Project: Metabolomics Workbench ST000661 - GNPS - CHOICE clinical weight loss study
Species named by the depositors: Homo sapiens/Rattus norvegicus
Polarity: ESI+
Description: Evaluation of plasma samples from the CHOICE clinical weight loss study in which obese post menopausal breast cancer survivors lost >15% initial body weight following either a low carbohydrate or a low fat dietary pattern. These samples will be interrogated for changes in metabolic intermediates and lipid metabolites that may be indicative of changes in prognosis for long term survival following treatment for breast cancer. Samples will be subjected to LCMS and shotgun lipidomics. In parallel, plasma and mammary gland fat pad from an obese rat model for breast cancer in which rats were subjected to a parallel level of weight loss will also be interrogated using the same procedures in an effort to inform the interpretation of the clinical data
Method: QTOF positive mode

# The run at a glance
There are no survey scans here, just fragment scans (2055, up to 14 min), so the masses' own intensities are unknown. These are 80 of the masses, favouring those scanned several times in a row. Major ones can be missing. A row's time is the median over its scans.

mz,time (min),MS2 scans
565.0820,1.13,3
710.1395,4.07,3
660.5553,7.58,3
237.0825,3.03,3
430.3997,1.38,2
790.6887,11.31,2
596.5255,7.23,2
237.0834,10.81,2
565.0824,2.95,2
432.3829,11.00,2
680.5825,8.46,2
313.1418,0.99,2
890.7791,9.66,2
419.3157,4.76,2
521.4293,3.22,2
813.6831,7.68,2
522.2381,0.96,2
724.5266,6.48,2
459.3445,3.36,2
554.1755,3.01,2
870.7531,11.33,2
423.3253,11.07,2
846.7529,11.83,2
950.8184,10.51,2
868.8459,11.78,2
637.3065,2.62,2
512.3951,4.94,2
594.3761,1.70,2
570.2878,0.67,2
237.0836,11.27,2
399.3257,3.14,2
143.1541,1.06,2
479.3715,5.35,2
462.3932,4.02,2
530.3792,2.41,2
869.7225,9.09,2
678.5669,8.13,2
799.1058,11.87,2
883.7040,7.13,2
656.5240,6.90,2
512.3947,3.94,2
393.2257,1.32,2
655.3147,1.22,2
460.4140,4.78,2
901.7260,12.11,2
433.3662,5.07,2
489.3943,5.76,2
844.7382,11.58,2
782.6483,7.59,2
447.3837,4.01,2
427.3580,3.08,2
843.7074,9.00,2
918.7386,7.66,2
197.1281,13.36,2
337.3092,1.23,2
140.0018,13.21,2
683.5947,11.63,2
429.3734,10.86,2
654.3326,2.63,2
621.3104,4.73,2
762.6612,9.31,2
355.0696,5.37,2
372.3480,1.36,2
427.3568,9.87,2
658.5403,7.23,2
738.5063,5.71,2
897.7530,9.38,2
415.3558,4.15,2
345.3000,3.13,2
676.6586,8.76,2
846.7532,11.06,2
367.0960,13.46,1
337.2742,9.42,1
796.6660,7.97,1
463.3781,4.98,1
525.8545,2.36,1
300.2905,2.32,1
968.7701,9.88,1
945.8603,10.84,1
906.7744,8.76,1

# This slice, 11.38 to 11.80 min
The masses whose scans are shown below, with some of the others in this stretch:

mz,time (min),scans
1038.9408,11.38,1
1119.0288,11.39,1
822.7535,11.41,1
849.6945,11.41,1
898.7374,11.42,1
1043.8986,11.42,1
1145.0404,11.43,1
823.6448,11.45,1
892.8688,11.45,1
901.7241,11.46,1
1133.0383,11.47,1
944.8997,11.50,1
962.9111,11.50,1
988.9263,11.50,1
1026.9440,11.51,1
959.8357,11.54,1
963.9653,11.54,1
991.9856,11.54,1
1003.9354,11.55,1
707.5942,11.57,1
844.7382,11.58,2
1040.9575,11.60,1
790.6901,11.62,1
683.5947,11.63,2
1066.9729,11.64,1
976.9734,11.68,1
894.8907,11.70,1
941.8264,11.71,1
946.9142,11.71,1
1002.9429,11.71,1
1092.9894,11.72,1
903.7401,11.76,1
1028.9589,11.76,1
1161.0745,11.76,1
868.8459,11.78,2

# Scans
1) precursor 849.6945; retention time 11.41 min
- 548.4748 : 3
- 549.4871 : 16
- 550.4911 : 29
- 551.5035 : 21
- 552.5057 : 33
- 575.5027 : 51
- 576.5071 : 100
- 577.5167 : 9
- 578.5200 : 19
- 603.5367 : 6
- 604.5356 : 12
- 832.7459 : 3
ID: Best ion formula, uncertain: C53H94NaO6+.
Peaks: 577.5167: C35H70NaO4+

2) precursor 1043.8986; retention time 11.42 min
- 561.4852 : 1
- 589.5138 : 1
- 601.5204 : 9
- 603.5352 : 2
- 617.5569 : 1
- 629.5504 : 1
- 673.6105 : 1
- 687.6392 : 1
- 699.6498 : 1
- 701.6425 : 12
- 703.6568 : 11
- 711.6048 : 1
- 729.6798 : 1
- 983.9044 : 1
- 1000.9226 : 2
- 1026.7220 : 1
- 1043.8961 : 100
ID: Best ion formula, uncertain: C67H120NaO6+.
Peaks: 1043.8961: C67H120NaO6+ precursor; 729.6798: C48H89O4+; 711.6048: C48H80NaO2+; 703.6568: C44H88NaO4+; 699.6498: C43H87O6+; 687.6392: C47H84NaO+; 673.6105: C42H82NaO4+

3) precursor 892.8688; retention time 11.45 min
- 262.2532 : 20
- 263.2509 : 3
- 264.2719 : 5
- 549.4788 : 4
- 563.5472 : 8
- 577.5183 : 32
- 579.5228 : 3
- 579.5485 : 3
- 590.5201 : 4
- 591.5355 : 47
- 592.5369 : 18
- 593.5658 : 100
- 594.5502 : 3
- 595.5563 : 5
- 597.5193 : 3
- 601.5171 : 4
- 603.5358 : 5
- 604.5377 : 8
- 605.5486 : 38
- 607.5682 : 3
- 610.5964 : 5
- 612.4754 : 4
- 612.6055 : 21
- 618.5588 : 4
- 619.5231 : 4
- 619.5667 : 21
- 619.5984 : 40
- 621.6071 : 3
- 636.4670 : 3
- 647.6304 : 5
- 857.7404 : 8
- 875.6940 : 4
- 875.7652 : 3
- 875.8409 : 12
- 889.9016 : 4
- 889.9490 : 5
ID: Ion formula C57H114NO5+; adduct and structure open. A better scan would help confirm this.

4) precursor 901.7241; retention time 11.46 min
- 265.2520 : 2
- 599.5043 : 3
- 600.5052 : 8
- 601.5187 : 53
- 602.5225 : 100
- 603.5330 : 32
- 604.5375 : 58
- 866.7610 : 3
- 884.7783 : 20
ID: Best ion formula, uncertain: C57H98NaO6+.

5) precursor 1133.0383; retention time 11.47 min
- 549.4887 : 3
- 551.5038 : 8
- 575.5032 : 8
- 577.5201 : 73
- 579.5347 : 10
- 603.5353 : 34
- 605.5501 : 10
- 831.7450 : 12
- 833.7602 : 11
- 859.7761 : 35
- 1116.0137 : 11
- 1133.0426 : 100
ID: Ion formula C71H138NO8+; adduct and structure open.

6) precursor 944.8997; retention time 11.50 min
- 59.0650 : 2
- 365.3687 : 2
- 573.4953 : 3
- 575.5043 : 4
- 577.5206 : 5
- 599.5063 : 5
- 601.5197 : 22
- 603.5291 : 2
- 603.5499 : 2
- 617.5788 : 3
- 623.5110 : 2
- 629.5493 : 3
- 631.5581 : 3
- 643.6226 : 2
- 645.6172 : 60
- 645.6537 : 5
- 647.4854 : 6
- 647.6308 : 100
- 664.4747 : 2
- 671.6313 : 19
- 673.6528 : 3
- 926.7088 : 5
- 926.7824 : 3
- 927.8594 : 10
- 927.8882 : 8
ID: Ion formula C61H118NO5+; adduct and structure open. Another ion of the same compound would help confirm this.

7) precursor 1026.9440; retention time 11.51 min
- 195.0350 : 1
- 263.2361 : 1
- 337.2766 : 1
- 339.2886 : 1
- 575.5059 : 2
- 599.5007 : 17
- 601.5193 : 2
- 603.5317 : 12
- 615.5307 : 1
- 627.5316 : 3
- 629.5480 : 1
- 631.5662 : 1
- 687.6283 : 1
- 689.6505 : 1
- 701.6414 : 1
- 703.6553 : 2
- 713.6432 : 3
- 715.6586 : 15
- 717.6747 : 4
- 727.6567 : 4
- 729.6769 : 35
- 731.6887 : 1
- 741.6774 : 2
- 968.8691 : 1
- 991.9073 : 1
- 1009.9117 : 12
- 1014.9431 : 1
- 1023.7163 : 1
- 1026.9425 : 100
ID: C66H124NO6+; most likely C66H120O6 as [M+NH4]+. No structure assigned. Estimated probability 0.90. Class: Glycerolipids.
Peaks: 1026.9425: C66H124NO6+ precursor; 741.6774: C49H89O4+; 729.6769: C48H89O4+; 717.6747: C47H89O4+; 715.6586: C47H87O4+; 713.6432: C47H85O4+; 601.5193: C39H69O4+; 575.5059: C37H67O4+

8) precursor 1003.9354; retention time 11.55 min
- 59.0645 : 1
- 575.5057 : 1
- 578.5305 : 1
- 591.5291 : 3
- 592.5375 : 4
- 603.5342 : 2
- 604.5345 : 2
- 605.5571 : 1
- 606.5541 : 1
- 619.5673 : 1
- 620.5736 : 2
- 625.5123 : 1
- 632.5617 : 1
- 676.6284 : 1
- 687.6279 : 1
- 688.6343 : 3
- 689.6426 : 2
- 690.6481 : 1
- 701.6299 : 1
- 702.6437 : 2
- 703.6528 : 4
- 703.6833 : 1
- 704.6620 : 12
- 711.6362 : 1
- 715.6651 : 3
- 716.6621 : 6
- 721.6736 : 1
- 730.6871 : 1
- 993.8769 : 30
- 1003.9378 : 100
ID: Best ion formula, uncertain: C63H123N2O6+. Another ion of the same compound would help confirm this.

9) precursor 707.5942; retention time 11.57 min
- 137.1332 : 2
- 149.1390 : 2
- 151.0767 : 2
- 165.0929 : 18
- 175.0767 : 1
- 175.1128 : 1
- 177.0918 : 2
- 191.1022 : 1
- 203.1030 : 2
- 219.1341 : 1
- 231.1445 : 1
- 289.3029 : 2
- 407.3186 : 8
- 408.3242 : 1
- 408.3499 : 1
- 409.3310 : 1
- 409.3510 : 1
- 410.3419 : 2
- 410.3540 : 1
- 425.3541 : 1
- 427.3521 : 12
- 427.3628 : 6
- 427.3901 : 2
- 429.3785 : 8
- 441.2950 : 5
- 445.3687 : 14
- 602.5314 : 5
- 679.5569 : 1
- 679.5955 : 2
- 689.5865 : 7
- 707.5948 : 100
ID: Precursor loses H2O to 689.5865. Small ions: 137.1332 C10H17+. No formula scored well. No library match.

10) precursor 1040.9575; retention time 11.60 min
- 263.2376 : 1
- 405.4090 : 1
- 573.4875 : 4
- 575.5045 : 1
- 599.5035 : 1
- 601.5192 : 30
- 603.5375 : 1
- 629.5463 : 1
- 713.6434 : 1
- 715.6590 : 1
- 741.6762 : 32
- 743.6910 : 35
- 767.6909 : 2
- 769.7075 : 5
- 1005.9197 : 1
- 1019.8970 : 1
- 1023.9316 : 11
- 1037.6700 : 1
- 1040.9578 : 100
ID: Best ion formula, uncertain: C67H126NO6+.
Peaks: 1040.9578: C67H126NO6+ precursor; 1023.9316: C67H123O6+ (loss of NH3); 769.7075: C51H93O4+; 767.6909: C51H91O4+; 743.6910: C49H91O4+; 741.6762: C49H89O4+; 601.5192: C39H69O4+; 575.5045: C37H67O4+; 573.4875: C37H65O4+

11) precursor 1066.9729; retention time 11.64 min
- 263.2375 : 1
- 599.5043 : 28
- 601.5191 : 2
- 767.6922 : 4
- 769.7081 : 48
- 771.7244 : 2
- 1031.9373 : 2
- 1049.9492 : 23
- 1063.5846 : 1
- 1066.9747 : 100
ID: Best ion formula, uncertain: C69H128NO6+.
Peaks: 1066.9747: C69H128NO6+ precursor; 1049.9492: C69H125O6+ (loss of NH3); 771.7244: C51H95O4+; 769.7081: C51H93O4+; 767.6922: C51H91O4+; 601.5191: C39H69O4+; 599.5043: C39H67O4+

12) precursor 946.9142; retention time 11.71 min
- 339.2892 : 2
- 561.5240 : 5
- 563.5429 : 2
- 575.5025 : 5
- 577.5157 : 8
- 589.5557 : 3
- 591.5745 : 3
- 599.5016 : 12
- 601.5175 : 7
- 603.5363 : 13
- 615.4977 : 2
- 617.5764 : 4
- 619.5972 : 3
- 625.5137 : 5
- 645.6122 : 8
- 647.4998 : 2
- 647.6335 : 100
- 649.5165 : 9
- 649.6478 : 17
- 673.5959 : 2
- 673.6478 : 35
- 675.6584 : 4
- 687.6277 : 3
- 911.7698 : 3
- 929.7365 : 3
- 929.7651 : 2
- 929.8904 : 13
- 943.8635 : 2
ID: Precursor loses NH3 to 929.8904. No formula scored well. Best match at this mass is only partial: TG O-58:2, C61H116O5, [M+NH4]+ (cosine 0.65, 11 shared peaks).

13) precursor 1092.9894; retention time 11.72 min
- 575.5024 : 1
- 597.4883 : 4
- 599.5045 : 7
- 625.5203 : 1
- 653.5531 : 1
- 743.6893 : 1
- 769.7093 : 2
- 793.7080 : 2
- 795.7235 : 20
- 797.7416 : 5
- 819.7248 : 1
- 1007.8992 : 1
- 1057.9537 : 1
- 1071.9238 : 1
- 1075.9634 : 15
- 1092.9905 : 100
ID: Best ion formula, uncertain: C71H130NO6+.
Peaks: 1092.9905: C71H130NO6+ precursor; 1075.9634: C71H127O6+ (loss of NH3); 1057.9537: C71H125O5+ (loss of H2O + NH3); 1007.8992: C66H119O6+ (loss of C5H11N); 797.7416: C53H97O4+; 795.7235: C53H95O4+; 793.7080: C53H93O4+; 769.7093: C51H93O4+; 743.6893: C49H91O4+; 653.5531: C43H73O4+; 625.5203: C41H69O4+

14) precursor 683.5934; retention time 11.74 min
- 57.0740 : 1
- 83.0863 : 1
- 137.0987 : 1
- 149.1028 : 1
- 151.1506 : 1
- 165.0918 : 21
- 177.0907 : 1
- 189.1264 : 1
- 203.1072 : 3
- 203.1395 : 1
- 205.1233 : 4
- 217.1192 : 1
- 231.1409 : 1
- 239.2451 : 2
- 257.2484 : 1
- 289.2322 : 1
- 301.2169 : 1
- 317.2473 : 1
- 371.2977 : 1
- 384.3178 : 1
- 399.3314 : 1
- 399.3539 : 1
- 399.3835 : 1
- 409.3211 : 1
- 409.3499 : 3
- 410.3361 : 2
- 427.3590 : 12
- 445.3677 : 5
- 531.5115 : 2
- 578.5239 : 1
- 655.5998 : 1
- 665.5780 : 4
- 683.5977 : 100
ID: Best ion formula, uncertain: C45H79O4+. A better scan would help confirm this. Estimated probability 0.68.
Peaks: 683.5977: C45H79O4+ precursor; 445.3677: C29H49O3+; 427.3590: C29H47O2+; 205.1233: C13H17O2+; 203.1072: C13H15O2+; 165.0918: C10H13O2+

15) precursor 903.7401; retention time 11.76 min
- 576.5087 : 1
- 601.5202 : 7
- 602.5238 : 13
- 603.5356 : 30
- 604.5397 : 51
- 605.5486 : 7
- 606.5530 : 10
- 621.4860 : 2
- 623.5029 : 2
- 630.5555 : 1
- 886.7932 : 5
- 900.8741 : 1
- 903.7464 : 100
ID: Best ion formula, uncertain: C57H100NaO6+.

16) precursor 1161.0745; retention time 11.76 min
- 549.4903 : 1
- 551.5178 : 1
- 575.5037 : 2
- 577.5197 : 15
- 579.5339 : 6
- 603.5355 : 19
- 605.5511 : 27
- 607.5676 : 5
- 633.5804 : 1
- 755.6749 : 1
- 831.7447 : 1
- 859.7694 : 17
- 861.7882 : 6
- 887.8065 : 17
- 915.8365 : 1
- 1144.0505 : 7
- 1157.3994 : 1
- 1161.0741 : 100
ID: Best ion formula, uncertain: C73H142NO8+.

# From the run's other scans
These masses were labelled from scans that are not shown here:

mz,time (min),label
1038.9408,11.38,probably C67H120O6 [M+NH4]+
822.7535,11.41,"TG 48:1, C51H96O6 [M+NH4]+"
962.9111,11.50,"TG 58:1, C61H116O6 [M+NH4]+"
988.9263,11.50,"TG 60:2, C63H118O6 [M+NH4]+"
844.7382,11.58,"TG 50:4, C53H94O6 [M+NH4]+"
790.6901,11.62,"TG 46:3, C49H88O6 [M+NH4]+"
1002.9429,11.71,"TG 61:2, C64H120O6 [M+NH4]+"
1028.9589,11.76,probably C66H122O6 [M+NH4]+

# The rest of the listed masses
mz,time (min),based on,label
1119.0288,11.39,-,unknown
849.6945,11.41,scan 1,tentatively C53H94NaO6+
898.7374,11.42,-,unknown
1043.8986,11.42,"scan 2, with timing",probably [M+Na]+ of the molecule that gives 1038.9408 (C67H120O6)
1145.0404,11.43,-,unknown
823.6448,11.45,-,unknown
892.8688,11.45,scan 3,probably C57H114NO5+
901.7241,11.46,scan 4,tentatively C57H98NaO6+
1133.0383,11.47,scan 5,probably C71H138NO8+
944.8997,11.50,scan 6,probably C61H118NO5+
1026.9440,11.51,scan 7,probably C66H120O6 [M+NH4]+
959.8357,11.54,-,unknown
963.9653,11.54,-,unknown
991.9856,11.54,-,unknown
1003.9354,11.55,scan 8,tentatively C63H123N2O6+
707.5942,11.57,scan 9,unknown
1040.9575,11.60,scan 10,tentatively C67H126NO6+
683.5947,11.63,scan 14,tentatively C45H79O4+
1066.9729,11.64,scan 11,tentatively C69H128NO6+
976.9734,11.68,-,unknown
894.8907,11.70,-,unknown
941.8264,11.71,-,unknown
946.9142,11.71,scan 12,unknown
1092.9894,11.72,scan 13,tentatively C71H130NO6+
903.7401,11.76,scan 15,tentatively C57H100NaO6+
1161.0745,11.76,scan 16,tentatively C73H142NO8+
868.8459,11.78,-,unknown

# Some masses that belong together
- At 11.38 min, 2 masses probably come from one molecule, C67H120O6: 1038.9408 [M+NH4]+ and 1043.8986 [M+Na]+.